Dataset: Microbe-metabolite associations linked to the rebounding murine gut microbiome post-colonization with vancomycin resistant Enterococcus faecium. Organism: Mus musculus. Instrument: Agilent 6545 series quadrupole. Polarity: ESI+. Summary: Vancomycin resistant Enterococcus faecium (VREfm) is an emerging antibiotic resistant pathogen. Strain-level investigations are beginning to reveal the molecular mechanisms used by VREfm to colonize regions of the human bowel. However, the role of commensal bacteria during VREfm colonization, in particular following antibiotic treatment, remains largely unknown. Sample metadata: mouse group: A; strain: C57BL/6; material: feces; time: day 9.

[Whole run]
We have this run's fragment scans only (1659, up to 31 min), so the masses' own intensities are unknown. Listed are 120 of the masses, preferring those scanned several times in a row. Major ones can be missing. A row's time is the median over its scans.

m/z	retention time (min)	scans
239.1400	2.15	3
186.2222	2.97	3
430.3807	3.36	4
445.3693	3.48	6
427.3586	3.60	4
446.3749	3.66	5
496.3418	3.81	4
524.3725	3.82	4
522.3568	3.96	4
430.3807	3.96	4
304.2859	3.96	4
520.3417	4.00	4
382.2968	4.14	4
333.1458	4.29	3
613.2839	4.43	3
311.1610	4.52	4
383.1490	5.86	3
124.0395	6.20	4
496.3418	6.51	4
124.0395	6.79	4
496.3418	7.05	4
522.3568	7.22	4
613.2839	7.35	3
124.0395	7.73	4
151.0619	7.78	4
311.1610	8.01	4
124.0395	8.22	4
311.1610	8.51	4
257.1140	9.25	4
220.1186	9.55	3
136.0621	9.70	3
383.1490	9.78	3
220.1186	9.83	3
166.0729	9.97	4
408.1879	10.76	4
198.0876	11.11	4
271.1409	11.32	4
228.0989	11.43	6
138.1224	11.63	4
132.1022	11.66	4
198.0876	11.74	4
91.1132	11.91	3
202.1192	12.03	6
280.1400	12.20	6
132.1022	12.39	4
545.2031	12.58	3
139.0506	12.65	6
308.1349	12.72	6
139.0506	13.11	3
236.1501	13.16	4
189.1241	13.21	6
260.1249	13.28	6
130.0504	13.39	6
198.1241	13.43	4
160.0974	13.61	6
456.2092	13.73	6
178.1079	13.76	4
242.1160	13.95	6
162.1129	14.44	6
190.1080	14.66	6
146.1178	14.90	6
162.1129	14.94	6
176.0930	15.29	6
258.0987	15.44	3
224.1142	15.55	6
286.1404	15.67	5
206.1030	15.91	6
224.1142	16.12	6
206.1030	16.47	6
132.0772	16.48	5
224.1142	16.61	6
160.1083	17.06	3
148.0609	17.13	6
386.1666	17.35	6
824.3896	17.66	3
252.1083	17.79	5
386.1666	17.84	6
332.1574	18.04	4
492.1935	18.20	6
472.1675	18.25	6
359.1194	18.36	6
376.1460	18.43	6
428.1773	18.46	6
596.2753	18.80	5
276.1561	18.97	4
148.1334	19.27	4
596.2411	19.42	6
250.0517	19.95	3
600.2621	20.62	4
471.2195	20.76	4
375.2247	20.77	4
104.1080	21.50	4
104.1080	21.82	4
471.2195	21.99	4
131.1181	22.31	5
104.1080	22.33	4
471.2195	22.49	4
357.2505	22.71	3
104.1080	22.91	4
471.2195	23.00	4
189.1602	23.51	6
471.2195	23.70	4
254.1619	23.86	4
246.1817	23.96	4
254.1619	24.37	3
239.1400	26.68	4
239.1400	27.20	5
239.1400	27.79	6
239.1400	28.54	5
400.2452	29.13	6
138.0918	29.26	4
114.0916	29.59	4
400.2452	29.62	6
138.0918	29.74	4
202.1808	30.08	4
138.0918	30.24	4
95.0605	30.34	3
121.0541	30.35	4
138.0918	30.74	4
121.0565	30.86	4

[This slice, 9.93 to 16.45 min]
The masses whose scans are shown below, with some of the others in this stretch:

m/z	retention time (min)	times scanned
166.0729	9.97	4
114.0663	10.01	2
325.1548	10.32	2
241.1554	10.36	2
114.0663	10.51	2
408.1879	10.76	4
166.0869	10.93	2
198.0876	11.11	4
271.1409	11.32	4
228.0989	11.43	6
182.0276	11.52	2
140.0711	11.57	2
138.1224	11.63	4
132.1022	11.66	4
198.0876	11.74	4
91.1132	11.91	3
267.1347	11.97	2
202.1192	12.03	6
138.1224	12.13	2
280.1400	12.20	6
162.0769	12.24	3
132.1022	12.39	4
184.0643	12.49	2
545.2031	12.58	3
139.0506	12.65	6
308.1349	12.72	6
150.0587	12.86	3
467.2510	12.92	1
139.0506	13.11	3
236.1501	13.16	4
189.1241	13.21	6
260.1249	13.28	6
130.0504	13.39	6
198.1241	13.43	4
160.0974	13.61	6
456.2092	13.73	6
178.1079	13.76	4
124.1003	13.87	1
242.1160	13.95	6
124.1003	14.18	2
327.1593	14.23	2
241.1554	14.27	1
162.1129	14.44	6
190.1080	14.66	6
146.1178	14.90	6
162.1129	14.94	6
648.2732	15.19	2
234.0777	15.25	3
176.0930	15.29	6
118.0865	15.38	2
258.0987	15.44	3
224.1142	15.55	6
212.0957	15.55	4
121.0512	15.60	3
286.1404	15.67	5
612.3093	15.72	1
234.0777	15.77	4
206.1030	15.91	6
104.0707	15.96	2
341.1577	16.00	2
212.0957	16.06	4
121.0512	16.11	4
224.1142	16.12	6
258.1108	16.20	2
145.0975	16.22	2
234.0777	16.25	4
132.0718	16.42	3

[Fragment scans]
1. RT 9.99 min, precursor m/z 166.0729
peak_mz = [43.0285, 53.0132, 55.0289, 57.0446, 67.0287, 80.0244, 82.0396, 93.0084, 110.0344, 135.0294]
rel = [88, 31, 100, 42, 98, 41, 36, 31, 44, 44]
Ion C6H8N5O+, likely [M+H]+ of C6H7N5O; structure open.
Structure candidates for C6H7N5O [M+H]+, most likely first: O6-MeG, COc1nc(N)nc2nc[nH]c12: 19% | Cn1c(=O)[nH]c2[nH]cnc2c1=N: 12% | 1-Methylguanine, Cn1c(N)nc2nc[nH]c2c1=O: 11% | 2-(methylamino)-1,7-dihydropurin-6-one, CNc1nc2nc[nH]c2c(=O)[nH]1: 5% | 2-methoxy-7H-purin-6-amine, COc1nc(N)c2[nH]cnc2n1: 4% | not listed: 49%
Fragment ions: 53.0132 C2HN2+ (loss of C4H7N3O) | 55.0289 C2H3N2+ (loss of C4H5N3O) | 57.0446 C2H5N2+ (loss of C4H3N3O) | 67.0287 C3H3N2+ (loss of C3H5N3O) | 80.0244 C3H2N3+ (loss of C3H6N2O) | 82.0396 C3H4N3+ (loss of C3H4N2O) | 93.0084 C4HN2O+ (loss of C2H7N3) | 110.0344 C4H4N3O+ (loss of C2H4N2) | 135.0294 C5H3N4O+ (loss of CH5N)

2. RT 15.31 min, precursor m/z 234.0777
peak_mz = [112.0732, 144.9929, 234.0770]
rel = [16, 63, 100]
Ion C7H17NNaO4S+, likely [M+Na]+ of C7H17NO4S; structure open. Likely class: Organic sulfonic acids and derivatives.
Structure candidates for C7H17NO4S [M+Na]+, most likely first: C[N+](C)(CCO)CCCS(=O)(=O)[O-]: 54% | not listed: 46%
Fragment ions: 112.0732 C4H11NNaO+ (loss of C3H6O3S) | 144.9929 C3H6NaO3S+ (loss of C4H11NO) | 234.0770 C7H17NNaO4S+ precursor

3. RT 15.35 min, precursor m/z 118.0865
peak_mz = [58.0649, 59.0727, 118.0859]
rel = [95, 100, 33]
Composition C5H12NO2+; not identified further. Likely class: Carboxylic acids and derivatives.
Fragment ions: 58.0649 C3H8N+ (loss of C2H4O2) | 118.0859 C5H12NO2+ precursor

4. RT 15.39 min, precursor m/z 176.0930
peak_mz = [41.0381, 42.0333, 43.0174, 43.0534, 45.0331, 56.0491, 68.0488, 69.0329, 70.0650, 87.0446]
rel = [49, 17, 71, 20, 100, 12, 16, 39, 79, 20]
Ion C7H14NO4+, likely [M+H]+ of C7H13NO4; structure open.
Structure candidates for C7H13NO4 [M+H]+, most likely first: Spermidic acid, O=C(O)CCCNCCC(=O)O: 22% | 4-[(2-methoxyacetyl)amino]butanoic acid, COCC(=O)NCCCC(=O)O: 3% | not listed: 75%
Fragment ions: 41.0381 C3H5+ (loss of C4H9NO4) | 42.0333 C2H4N+ (loss of C5H10O4) | 43.0174 C2H3O+ (loss of C5H11NO3) | 43.0534 C3H7+ (loss of C4H7NO4) | 45.0331 C2H5O+ (loss of C5H9NO3) | 56.0491 C3H6N+ (loss of C4H8O4) | 68.0488 C4H6N+ (loss of C3H8O4) | 69.0329 C4H5O+ (loss of C3H9NO3) | 70.0650 C4H8N+ (loss of C3H6O4) | 87.0446 C4H7O2+ (loss of C3H7NO2)

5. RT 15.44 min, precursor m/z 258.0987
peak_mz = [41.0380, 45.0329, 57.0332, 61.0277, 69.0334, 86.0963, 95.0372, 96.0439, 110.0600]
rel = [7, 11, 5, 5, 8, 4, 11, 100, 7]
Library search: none. No formula scored well. Losses from the precursor: C6H10O5 to 96.0439. By mass alone: 110.0600 C6H8NO+, 96.0439 C5H6NO+, 69.0334 C4H5O+, 45.0329 C2H5O+.

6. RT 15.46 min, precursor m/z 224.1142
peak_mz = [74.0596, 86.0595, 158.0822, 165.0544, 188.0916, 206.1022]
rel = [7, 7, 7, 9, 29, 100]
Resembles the [M+H]+ spectrum of a known compound (O=CC(NCC(O)CO)C(O)C(O)C(O)CO, m/z 254.1234); the precursor differs by -CH2O. Likely C8H17NO6, observed as [M+H]+. The scaffold is a hypothesis.
Fragment ions: 74.0596 C3H8NO+ (loss of C5H10O5) | 86.0595 C4H8NO+ (loss of C4H10O5) | 188.0916 C8H14NO4+ (loss of 2 H2O) | 206.1022 C8H16NO5+ (loss of H2O)

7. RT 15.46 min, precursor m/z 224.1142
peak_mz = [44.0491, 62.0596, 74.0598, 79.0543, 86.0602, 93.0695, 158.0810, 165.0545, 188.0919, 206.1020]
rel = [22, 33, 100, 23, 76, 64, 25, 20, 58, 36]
Ion C8H18NO6+, likely [M+H]+ of C8H17NO6; structure open. Likely class: Organooxygen compounds.
Fragment ions: 44.0491 C2H6N+ (loss of C6H12O6) | 62.0596 C2H8NO+ (loss of C6H10O5) | 74.0598 C3H8NO+ (loss of C5H10O5) | 79.0543 C6H7+ | 86.0602 C4H8NO+ (loss of C4H10O5) | 93.0695 C7H9+ | 158.0810 C7H12NO3+ | 188.0919 C8H14NO4+ (loss of 2 H2O) | 206.1020 C8H16NO5+ (loss of H2O)

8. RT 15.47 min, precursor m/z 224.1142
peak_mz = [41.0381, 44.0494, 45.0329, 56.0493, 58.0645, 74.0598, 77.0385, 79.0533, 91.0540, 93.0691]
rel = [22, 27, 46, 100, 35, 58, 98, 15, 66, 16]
Best ion formula, uncertain: C8H18NO6+. A better scan would help confirm this.
Fragment ions: 41.0381 C3H5+ (loss of C5H13NO6) | 44.0494 C2H6N+ (loss of C6H12O6) | 45.0329 C2H5O+ (loss of C6H13NO5) | 56.0493 C3H6N+ (loss of C5H12O6) | 58.0645 C3H8N+ (loss of C5H10O6) | 74.0598 C3H8NO+ (loss of C5H10O5) | 77.0385 C6H5+ | 79.0533 C6H7+ | 91.0540 C7H7+ | 93.0691 C7H9+

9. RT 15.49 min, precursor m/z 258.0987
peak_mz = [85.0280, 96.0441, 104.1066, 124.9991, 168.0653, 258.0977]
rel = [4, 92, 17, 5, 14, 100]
Best ion formula, uncertain: C11H16NO6+. Another ion of the same compound would help confirm this.
Fragment ions: 85.0280 C4H5O2+ (loss of C7H11NO4) | 96.0441 C5H6NO+ (loss of C6H10O5) | 168.0653 C8H10NO3+ (loss of C3H6O3) | 258.0977 C11H16NO6+ precursor

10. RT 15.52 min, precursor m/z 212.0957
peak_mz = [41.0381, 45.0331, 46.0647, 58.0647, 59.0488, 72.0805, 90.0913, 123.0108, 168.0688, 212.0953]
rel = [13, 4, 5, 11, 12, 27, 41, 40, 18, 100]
Composition C7H18NO4S+; not identified further. Likely class: Organic sulfonic acids and derivatives.
Fragment ions: 41.0381 C3H5+ | 45.0331 C2H5O+ (loss of C5H13NO3S) | 46.0647 C2H8N+ (loss of C5H10O4S) | 58.0647 C3H8N+ (loss of C4H10O4S) | 59.0488 C3H7O+ (loss of C4H11NO3S) | 72.0805 C4H10N+ (loss of C3H8O4S) | 90.0913 C4H12NO+ (loss of C3H6O3S) | 123.0108 C3H7O3S+ (loss of C4H11NO) | 168.0688 C5H14NO3S+ (loss of C2H4O) | 212.0953 C7H18NO4S+ precursor

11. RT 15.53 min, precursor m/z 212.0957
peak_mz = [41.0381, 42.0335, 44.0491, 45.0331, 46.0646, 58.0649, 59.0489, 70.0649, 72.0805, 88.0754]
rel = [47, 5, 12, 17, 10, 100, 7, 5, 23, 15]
Likely C[N+](C)(CCO)CCCS(=O)(=O)[O-] (C7H18NO4S, [M]+). Likely class: Organic sulfonic acids and derivatives.
Structure candidates for C7H17NO4S [M]+, most likely first: C[N+](C)(CCO)CCCS(=O)(=O)[O-]: 81% | not listed: 19%
Fragment ions: 41.0381 C3H5+ | 42.0335 C2H4N+ | 44.0491 C2H6N+ (loss of C5H12O4S) | 45.0331 C2H5O+ (loss of C5H13NO3S) | 46.0646 C2H8N+ (loss of C5H10O4S) | 58.0649 C3H8N+ dimethyliminium | 59.0489 C3H7O+ (loss of C4H11NO3S) | 70.0649 C4H8N+ | 72.0805 C4H10N+ (loss of C3H8O4S) | 88.0754 C4H10NO+ (loss of C3H8O3S)

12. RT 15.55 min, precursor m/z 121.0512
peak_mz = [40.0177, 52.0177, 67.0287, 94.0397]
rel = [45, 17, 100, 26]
[M+H]+, C5H4N4, c12cncnc1[nH]cn2, Purine [level 2]. Belongs to Organoheterocyclic compounds > Imidazopyrimidines.
Fragment ions: 40.0177 C2H2N+ (loss of C3H3N3) | 52.0177 C3H2N+ (loss of C2H3N3) | 67.0287 C3H3N2+ (loss of C2H2N2) | 94.0397 C4H4N3+ (loss of HCN)

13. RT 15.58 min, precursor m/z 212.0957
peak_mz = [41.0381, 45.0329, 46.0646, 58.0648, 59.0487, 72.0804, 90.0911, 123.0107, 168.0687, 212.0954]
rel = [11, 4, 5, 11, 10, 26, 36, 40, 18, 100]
Composition C7H18NO4S+; not identified further. Likely class: Organic sulfonic acids and derivatives.
Fragment ions: 41.0381 C3H5+ | 45.0329 C2H5O+ (loss of C5H13NO3S) | 46.0646 C2H8N+ (loss of C5H10O4S) | 58.0648 C3H8N+ (loss of C4H10O4S) | 59.0487 C3H7O+ (loss of C4H11NO3S) | 72.0804 C4H10N+ (loss of C3H8O4S) | 90.0911 C4H12NO+ (loss of C3H6O3S) | 123.0107 C3H7O3S+ (loss of C4H11NO) | 168.0687 C5H14NO3S+ (loss of C2H4O) | 212.0954 C7H18NO4S+ precursor

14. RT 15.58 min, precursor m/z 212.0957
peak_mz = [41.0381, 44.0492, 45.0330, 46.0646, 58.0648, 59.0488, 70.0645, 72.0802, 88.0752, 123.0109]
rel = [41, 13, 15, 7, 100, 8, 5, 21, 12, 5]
Composition C7H18NO4S+; not identified further. Likely class: Organic sulfonic acids and derivatives.
Fragment ions: 41.0381 C3H5+ | 44.0492 C2H6N+ (loss of C5H12O4S) | 45.0330 C2H5O+ (loss of C5H13NO3S) | 46.0646 C2H8N+ (loss of C5H10O4S) | 58.0648 C3H8N+ (loss of C4H10O4S) | 59.0488 C3H7O+ (loss of C4H11NO3S) | 70.0645 C4H8N+ | 72.0802 C4H10N+ (loss of C3H8O4S) | 88.0752 C4H10NO+ (loss of C3H8O3S) | 123.0109 C3H7O3S+ (loss of C4H11NO)

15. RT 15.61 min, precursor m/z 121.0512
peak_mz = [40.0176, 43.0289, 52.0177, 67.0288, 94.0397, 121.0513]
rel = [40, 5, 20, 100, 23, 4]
Neutral formula C5H4N4 ([M+H]+); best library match Purine, SMILES c1ncc2nc[nH]c2n1.
Fragment ions: 40.0176 C2H2N+ (loss of C3H3N3) | 52.0177 C3H2N+ (loss of C2H3N3) | 67.0288 C3H3N2+ (loss of C2H2N2) | 94.0397 C4H4N3+ (loss of HCN) | 121.0513 C5H5N4+ precursor

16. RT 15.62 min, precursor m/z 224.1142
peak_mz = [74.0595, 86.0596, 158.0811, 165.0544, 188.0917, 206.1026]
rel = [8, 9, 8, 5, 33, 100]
Level 3: related to the [M+H]+ ion of a known compound, O=CC(NCC(O)CO)C(O)C(O)C(O)CO, with -CH2O (-30.0106 Da). Ion C8H18NO6+, neutral C8H17NO6. Treat the relationship as a lead only.
Fragment ions: 74.0595 C3H8NO+ (loss of C5H10O5) | 86.0596 C4H8NO+ (loss of C4H10O5) | 158.0811 C7H12NO3+ | 188.0917 C8H14NO4+ (loss of 2 H2O) | 206.1026 C8H16NO5+ (loss of H2O)

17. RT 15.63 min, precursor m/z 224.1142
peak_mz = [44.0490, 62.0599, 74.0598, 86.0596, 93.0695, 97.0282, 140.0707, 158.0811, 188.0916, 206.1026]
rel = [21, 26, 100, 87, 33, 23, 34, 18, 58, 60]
Ion C8H18NO6+, likely [M+H]+ of C8H17NO6; structure open.
Fragment ions: 44.0490 C2H6N+ (loss of C6H12O6) | 62.0599 C2H8NO+ (loss of C6H10O5) | 74.0598 C3H8NO+ (loss of C5H10O5) | 86.0596 C4H8NO+ (loss of C4H10O5) | 93.0695 C7H9+ | 97.0282 C5H5O2+ | 140.0707 C7H10NO2+ | 158.0811 C7H12NO3+ | 188.0916 C8H14NO4+ (loss of 2 H2O) | 206.1026 C8H16NO5+ (loss of H2O)

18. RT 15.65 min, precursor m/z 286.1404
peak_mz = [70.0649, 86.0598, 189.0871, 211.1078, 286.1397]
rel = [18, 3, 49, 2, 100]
Likely O=C(O)CNC(=O)C1CC(O)CN1C(=O)C1CCCN1 or a close isomer (C12H19N3O5, [M+H]+).
Fragment ions: 70.0649 C4H8N+ | 86.0598 C4H8NO+ | 189.0871 C7H13N2O4+ (loss of C5H7NO) | 211.1078 C10H15N2O3+ (loss of C2H5NO2) | 286.1397 C12H20N3O5+ precursor

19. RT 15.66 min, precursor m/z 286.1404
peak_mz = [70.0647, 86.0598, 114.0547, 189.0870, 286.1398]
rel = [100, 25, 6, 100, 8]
Likely O=C(O)CNC(=O)C1CC(O)CN1C(=O)C1CCCN1 or a close isomer (C12H19N3O5, [M+H]+). Likely class: Carboxylic acids and derivatives.
Fragment ions: 70.0647 C4H8N+ | 86.0598 C4H8NO+ | 114.0547 C5H8NO2+ (loss of C7H12N2O3) | 189.0870 C7H13N2O4+ (loss of C5H7NO) | 286.1398 C12H20N3O5+ precursor

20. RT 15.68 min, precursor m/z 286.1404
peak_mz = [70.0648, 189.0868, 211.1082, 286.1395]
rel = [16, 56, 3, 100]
Likely O=C(O)CNC(=O)C1CC(O)CN1C(=O)C1CCCN1 or a close isomer (C12H19N3O5, [M+H]+). Likely class: Carboxylic acids and derivatives.
Fragment ions: 70.0648 C4H8N+ | 189.0868 C7H13N2O4+ (loss of C5H7NO) | 211.1082 C10H15N2O3+ (loss of C2H5NO2) | 286.1395 C12H20N3O5+ precursor

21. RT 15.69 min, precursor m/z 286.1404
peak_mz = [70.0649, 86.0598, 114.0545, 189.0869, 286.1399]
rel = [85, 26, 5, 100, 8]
Likely O=C(O)CNC(=O)C1CC(O)CN1C(=O)C1CCCN1 or a close isomer (C12H19N3O5, [M+H]+). Likely class: Carboxylic acids and derivatives.
Fragment ions: 70.0649 C4H8N+ | 86.0598 C4H8NO+ | 114.0545 C5H8NO2+ (loss of C7H12N2O3) | 189.0869 C7H13N2O4+ (loss of C5H7NO) | 286.1399 C12H20N3O5+ precursor

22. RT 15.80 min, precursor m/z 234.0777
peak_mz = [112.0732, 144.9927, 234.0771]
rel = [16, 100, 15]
Ion C7H17NNaO4S+, likely [M+Na]+ of C7H17NO4S; structure open.
Structure candidates for C7H17NO4S [M+Na]+, most likely first: C[N+](C)(CCO)CCCS(=O)(=O)[O-]: 50% | not listed: 50%
Fragment ions: 112.0732 C4H11NNaO+ (loss of C3H6O3S) | 144.9927 C3H6NaO3S+ (loss of C4H11NO) | 234.0771 C7H17NNaO4S+ precursor

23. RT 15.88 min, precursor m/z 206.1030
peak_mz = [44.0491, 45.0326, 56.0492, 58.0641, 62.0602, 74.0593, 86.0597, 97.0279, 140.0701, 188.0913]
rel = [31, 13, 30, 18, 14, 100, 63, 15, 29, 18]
Composition C8H16NO5+; not identified further.
Structure candidates for C8H17NO6 [M+H-H2O]+, most likely first: O=CC(NCCO)C(O)C(O)C(O)CO (in silico): 11% | O=C(CNCCO)C(O)C(O)C(O)CO (in silico): 4% | not listed: 85%
Fragment ions: 44.0491 C2H6N+ (loss of C6H10O5) | 45.0326 C2H5O+ (loss of C6H11NO4) | 56.0492 C3H6N+ (loss of C5H10O5) | 58.0641 C3H8N+ (loss of C5H8O5) | 62.0602 C2H8NO+ (loss of C6H8O4) | 74.0593 C3H8NO+ (loss of C5H8O4) | 86.0597 C4H8NO+ (loss of C4H8O4) | 97.0279 C5H5O2+ | 140.0701 C7H10NO2+ | 188.0913 C8H14NO4+ (loss of H2O)

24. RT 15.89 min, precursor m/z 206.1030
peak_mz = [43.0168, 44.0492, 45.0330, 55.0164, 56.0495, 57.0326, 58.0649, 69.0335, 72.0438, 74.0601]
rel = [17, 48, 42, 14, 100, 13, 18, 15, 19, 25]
Composition C8H16NO5+; not identified further.
Structure candidates for C8H17NO6 [M+H-H2O]+, most likely first: O=CC(NCCO)C(O)C(O)C(O)CO (in silico): 9% | O=C(CNCCO)C(O)C(O)C(O)CO (in silico): 5% | not listed: 86%
Fragment ions: 43.0168 C2H3O+ (loss of C6H13NO4) | 44.0492 C2H6N+ (loss of C6H10O5) | 45.0330 C2H5O+ (loss of C6H11NO4) | 56.0495 C3H6N+ (loss of C5H10O5) | 57.0326 C3H5O+ (loss of C5H11NO4) | 58.0649 C3H8N+ (loss of C5H8O5) | 69.0335 C4H5O+ (loss of C4H11NO4) | 72.0438 C3H6NO+ (loss of C5H10O4) | 74.0601 C3H8NO+ (loss of C5H8O4)

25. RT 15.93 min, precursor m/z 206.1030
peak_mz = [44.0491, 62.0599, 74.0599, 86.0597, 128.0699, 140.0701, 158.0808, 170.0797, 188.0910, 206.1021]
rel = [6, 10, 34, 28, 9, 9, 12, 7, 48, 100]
Composition C8H16NO5+; not identified further. Likely class: Organooxygen compounds.
Fragment ions: 44.0491 C2H6N+ (loss of C6H10O5) | 62.0599 C2H8NO+ (loss of C6H8O4) | 74.0599 C3H8NO+ (loss of C5H8O4) | 86.0597 C4H8NO+ (loss of C4H8O4) | 128.0699 C6H10NO2+ (loss of C2H6O3) | 140.0701 C7H10NO2+ | 158.0808 C7H12NO3+ (loss of CH4O2) | 188.0910 C8H14NO4+ (loss of H2O) | 206.1021 C8H16NO5+ precursor

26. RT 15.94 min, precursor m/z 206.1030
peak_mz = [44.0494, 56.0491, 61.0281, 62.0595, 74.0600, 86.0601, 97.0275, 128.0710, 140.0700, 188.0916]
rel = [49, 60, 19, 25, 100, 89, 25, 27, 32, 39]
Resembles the [M+H-H2O]+ spectrum of N-Acetyl-D-Mannosamine (CC(=O)NC(C=O)C(O)C(O)C(O)CO, m/z 204.0866); the precursor differs by +H2. Ion formula C8H16NO5+. Treat the relationship as a lead only.
Fragment ions: 44.0494 C2H6N+ (loss of C6H10O5) | 56.0491 C3H6N+ (loss of C5H10O5) | 62.0595 C2H8NO+ (loss of C6H8O4) | 74.0600 C3H8NO+ (loss of C5H8O4) | 86.0601 C4H8NO+ (loss of C4H8O4) | 97.0275 C5H5O2+ | 128.0710 C6H10NO2+ (loss of C2H6O3) | 140.0700 C7H10NO2+ | 188.0916 C8H14NO4+ (loss of H2O)

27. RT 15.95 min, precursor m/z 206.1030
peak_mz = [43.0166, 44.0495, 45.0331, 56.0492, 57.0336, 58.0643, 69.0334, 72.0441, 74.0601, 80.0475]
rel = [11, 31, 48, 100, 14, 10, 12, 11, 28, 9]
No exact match. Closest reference: Miglitol, OCCN1CC(O)C(O)C(O)C1CO ([M+H]+ 208.1179), shifted by -2.0157 (-H2). Likely C8H15NO5, observed as [M+H]+. The link is tentative.
Fragment ions: 44.0495 C2H6N+ (loss of C6H10O5) | 45.0331 C2H5O+ (loss of C6H11NO4) | 56.0492 C3H6N+ (loss of C5H10O5) | 57.0336 C3H5O+ (loss of C5H11NO4) | 58.0643 C3H8N+ (loss of C5H8O5) | 69.0334 C4H5O+ (loss of C4H11NO4) | 72.0441 C3H6NO+ (loss of C5H10O4) | 74.0601 C3H8NO+ (loss of C5H8O4)

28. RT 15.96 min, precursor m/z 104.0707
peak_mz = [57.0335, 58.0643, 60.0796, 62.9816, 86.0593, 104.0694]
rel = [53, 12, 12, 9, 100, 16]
[M+H]+ of C4H9NO2; a weak lead is 3-aminoisobutanoic acid, CC(CN)C(=O)O or something close to it.
Structure candidates for C4H9NO2 [M+H]+, most likely first: 3-aminoisobutanoic acid, CC(CN)C(=O)O: 39% | not listed: 61%
Fragment ions: 57.0335 C3H5O+ (loss of CH5NO) | 58.0643 C3H8N+ (loss of CH2O2) | 86.0593 C4H8NO+ (loss of H2O) | 104.0694 C4H10NO2+ precursor

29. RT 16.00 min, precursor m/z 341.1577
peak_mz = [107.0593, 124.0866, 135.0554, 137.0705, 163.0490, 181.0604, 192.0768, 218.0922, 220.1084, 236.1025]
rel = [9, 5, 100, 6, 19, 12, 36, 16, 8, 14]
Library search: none. Tentative formulas, best first: C13H21N6O5+, score 0.18. By mass alone: 137.0705 C7H9N2O+.

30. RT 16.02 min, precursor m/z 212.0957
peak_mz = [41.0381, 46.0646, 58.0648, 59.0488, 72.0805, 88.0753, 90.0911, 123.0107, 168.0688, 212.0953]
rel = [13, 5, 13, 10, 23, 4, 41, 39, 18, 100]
Composition C7H18NO4S+; not identified further. Likely class: Organic sulfonic acids and derivatives.
Fragment ions: 41.0381 C3H5+ | 46.0646 C2H8N+ (loss of C5H10O4S) | 58.0648 C3H8N+ (loss of C4H10O4S) | 59.0488 C3H7O+ (loss of C4H11NO3S) | 72.0805 C4H10N+ (loss of C3H8O4S) | 88.0753 C4H10NO+ (loss of C3H8O3S) | 90.0911 C4H12NO+ (loss of C3H6O3S) | 123.0107 C3H7O3S+ (loss of C4H11NO) | 168.0688 C5H14NO3S+ (loss of C2H4O) | 212.0953 C7H18NO4S+ precursor

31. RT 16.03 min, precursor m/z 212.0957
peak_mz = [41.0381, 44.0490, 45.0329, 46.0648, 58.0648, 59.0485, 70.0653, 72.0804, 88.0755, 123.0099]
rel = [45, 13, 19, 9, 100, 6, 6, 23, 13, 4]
Likely C[N+](C)(CCO)CCCS(=O)(=O)[O-] (C7H18NO4S, [M]+). Likely class: Organic sulfonic acids and derivatives.
Structure candidates for C7H17NO4S [M]+, most likely first: C[N+](C)(CCO)CCCS(=O)(=O)[O-]: 81% | not listed: 19%
Fragment ions: 41.0381 C3H5+ | 44.0490 C2H6N+ (loss of C5H12O4S) | 45.0329 C2H5O+ (loss of C5H13NO3S) | 46.0648 C2H8N+ (loss of C5H10O4S) | 58.0648 C3H8N+ dimethyliminium | 59.0485 C3H7O+ (loss of C4H11NO3S) | 70.0653 C4H8N+ | 72.0804 C4H10N+ (loss of C3H8O4S) | 88.0755 C4H10NO+ (loss of C3H8O3S) | 123.0099 C3H7O3S+ (loss of C4H11NO)

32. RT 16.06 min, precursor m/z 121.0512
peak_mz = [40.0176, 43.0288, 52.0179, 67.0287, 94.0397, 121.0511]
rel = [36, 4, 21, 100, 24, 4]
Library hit: Purine; C5H4N4; [M+H]+; c1ncc2nc[nH]c2n1. Class: Organoheterocyclic compounds / Imidazopyrimidines.
Fragment ions: 40.0176 C2H2N+ (loss of C3H3N3) | 52.0179 C3H2N+ (loss of C2H3N3) | 67.0287 C3H3N2+ (loss of C2H2N2) | 94.0397 C4H4N3+ (loss of HCN) | 121.0511 C5H5N4+ precursor

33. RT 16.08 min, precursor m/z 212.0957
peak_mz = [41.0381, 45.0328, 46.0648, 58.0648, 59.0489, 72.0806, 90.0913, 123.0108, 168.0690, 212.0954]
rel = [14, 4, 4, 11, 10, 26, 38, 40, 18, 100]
Composition C7H18NO4S+; not identified further. Likely class: Organic sulfonic acids and derivatives.
Fragment ions: 41.0381 C3H5+ | 45.0328 C2H5O+ (loss of C5H13NO3S) | 46.0648 C2H8N+ (loss of C5H10O4S) | 58.0648 C3H8N+ (loss of C4H10O4S) | 59.0489 C3H7O+ (loss of C4H11NO3S) | 72.0806 C4H10N+ (loss of C3H8O4S) | 90.0913 C4H12NO+ (loss of C3H6O3S) | 123.0108 C3H7O3S+ (loss of C4H11NO) | 168.0690 C5H14NO3S+ (loss of C2H4O) | 212.0954 C7H18NO4S+ precursor

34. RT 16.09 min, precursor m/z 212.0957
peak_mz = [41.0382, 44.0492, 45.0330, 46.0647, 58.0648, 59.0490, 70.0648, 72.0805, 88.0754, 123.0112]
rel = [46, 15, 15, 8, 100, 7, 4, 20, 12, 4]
Composition C7H18NO4S+; not identified further. Likely class: Organic sulfonic acids and derivatives.
Fragment ions: 41.0382 C3H5+ | 44.0492 C2H6N+ (loss of C5H12O4S) | 45.0330 C2H5O+ (loss of C5H13NO3S) | 46.0647 C2H8N+ (loss of C5H10O4S) | 58.0648 C3H8N+ (loss of C4H10O4S) | 59.0490 C3H7O+ (loss of C4H11NO3S) | 70.0648 C4H8N+ | 72.0805 C4H10N+ (loss of C3H8O4S) | 88.0754 C4H10NO+ (loss of C3H8O3S) | 123.0112 C3H7O3S+ (loss of C4H11NO)

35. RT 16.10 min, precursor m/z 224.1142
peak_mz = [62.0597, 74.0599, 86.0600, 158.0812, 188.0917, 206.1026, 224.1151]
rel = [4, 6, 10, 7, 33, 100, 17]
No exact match. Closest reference: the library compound, O=CC(NCC(O)CO)C(O)C(O)C(O)CO ([M+H]+ 254.1234), shifted by -30.0106 (-CH2O). Formula C8H17NO6, [M+H]+. The formula is firmer than the structure.
Fragment ions: 62.0597 C2H8NO+ (loss of C6H10O5) | 74.0599 C3H8NO+ (loss of C5H10O5) | 86.0600 C4H8NO+ (loss of C4H10O5) | 158.0812 C7H12NO3+ | 188.0917 C8H14NO4+ (loss of 2 H2O) | 206.1026 C8H16NO5+ (loss of H2O)

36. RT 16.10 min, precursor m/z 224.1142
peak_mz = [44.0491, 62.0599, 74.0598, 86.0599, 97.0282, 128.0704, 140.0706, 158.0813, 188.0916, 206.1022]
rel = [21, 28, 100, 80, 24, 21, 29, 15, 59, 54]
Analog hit: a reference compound | CC(NC(C=O)C(O)C(O)C(O)CO)C(O)O | [M+H]+ | delta -30.0106 | -CH2O. That gives C8H17NO6 ([M+H]+). The formula is firmer than the structure.
Fragment ions: 44.0491 C2H6N+ (loss of C6H12O6) | 62.0599 C2H8NO+ (loss of C6H10O5) | 74.0598 C3H8NO+ (loss of C5H10O5) | 86.0599 C4H8NO+ (loss of C4H10O5) | 97.0282 C5H5O2+ | 128.0704 C6H10NO2+ | 140.0706 C7H10NO2+ | 158.0813 C7H12NO3+ | 188.0916 C8H14NO4+ (loss of 2 H2O) | 206.1022 C8H16NO5+ (loss of H2O)

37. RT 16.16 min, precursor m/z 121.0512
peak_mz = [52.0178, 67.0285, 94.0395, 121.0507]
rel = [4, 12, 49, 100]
Likely Purine, c1ncc2nc[nH]c2n1 (C5H4N4, [M+H]+).
Structure candidates for C5H4N4 [M+H]+, most likely first: Purine, c1ncc2nc[nH]c2n1: 86% | not listed: 14%
Fragment ions: 52.0178 C3H2N+ (loss of C2H3N3) | 67.0285 C3H3N2+ (loss of C2H2N2) | 94.0395 C4H4N3+ (loss of HCN) | 121.0507 C5H5N4+ precursor

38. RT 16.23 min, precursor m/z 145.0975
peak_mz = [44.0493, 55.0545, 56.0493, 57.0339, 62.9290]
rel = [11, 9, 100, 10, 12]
Ion C6H13N2O2+, likely [M+H]+ of C6H12N2O2; structure open.
Fragment ions: 44.0493 C2H6N+ (loss of C4H7NO2) | 55.0545 C4H7+ (loss of C2H6N2O2) | 56.0493 C3H6N+ (loss of C3H7NO2) | 57.0339 C3H5O+ (loss of C3H8N2O)

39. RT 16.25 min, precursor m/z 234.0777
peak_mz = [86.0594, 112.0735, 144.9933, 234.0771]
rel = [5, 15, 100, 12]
Ion C7H17NNaO4S+, likely [M+Na]+ of C7H17NO4S; structure open. Likely class: Organic sulfonic acids and derivatives.
Structure candidates for C7H17NO4S [M+Na]+, most likely first: C[N+](C)(CCO)CCCS(=O)(=O)[O-]: 49% | not listed: 51%
Fragment ions: 86.0594 C4H8NO+ | 112.0735 C4H11NNaO+ (loss of C3H6O3S) | 144.9933 C3H6NaO3S+ (loss of C4H11NO) | 234.0771 C7H17NNaO4S+ precursor

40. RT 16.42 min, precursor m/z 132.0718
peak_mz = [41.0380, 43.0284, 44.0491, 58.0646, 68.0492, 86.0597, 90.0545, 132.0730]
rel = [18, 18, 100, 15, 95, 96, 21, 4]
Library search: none. No formula scored well. By mass alone: 58.0646 C3H8N+.

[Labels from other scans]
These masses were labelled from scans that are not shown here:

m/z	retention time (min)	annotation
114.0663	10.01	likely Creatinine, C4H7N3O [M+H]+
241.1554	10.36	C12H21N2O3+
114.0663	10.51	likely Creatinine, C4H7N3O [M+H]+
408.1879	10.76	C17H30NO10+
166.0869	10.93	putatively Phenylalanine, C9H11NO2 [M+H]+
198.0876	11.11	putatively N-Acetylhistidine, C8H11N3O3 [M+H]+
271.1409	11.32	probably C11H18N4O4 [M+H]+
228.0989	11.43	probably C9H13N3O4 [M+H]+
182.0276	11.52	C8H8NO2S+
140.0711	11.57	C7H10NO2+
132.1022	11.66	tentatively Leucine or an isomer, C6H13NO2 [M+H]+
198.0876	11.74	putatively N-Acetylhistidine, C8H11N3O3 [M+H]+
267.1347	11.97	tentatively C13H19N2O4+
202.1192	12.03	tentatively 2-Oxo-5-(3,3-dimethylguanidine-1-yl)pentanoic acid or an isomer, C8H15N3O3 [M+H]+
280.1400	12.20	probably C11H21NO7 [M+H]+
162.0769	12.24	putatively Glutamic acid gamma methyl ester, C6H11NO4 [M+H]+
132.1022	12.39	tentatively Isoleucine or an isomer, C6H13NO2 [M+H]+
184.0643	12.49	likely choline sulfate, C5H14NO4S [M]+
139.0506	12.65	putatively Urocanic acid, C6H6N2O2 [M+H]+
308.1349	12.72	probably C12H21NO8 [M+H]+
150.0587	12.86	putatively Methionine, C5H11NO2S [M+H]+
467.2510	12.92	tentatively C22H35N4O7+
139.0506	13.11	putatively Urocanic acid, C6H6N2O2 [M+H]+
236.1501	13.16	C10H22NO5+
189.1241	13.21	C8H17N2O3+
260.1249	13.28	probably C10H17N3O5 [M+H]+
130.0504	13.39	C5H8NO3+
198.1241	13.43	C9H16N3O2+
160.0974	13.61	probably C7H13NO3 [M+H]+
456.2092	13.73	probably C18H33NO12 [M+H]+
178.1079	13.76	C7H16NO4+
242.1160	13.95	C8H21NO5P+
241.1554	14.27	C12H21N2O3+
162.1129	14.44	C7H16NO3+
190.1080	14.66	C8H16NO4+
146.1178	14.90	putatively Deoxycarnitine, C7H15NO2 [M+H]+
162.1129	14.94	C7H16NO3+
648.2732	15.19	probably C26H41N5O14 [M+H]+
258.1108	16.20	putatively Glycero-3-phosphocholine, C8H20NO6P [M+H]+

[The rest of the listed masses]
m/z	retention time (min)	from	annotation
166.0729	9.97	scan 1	probably C6H7N5O [M+H]+
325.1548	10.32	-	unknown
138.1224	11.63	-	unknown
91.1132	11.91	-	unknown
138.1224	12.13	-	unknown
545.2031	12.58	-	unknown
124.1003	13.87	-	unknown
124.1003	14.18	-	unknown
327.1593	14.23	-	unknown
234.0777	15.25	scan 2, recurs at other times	probably C7H17NO4S [M+Na]+ (perhaps background, or a peak's tail)
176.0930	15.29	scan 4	probably C7H13NO4 [M+H]+
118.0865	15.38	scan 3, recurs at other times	C5H12NO2+ (perhaps background, or a peak's tail)
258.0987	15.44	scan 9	tentatively C11H16NO6+
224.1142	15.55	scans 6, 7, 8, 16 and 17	probably C8H17NO6 [M+H]+
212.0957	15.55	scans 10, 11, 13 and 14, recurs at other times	likely C[N+](C)(CCO)CCCS(=O)(=O)[O-], C7H18NO4S [M]+, usually a lab contaminant (perhaps background, or a peak's tail)
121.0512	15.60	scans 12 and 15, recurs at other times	putatively Purine, C5H4N4 [M+H]+ (perhaps background, or a peak's tail)
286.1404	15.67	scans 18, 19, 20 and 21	likely O=C(O)CNC(=O)C1CC(O)CN1C(=O)C1CCCN1 or an isomer, C12H19N3O5 [M+H]+
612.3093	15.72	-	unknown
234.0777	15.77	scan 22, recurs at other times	probably C7H17NO4S [M+Na]+ (perhaps background, or a peak's tail)
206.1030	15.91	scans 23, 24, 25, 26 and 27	probably C8H15NO5 [M+H]+
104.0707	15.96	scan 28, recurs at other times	tentatively 3-aminoisobutanoic acid or an isomer, C4H9NO2 [M+H]+ (perhaps background, or a peak's tail)
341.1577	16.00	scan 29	unknown
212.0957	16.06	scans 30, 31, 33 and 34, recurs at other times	likely C[N+](C)(CCO)CCCS(=O)(=O)[O-], C7H18NO4S [M]+, usually a lab contaminant (perhaps background, or a peak's tail)
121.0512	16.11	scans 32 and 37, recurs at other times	putatively Purine, C5H4N4 [M+H]+ (perhaps background, or a peak's tail)
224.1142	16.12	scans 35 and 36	probably C8H17NO6 [M+H]+
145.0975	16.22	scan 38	probably C6H12N2O2 [M+H]+
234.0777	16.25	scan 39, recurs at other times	probably C7H17NO4S [M+Na]+ (perhaps background, or a peak's tail)
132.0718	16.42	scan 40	unknown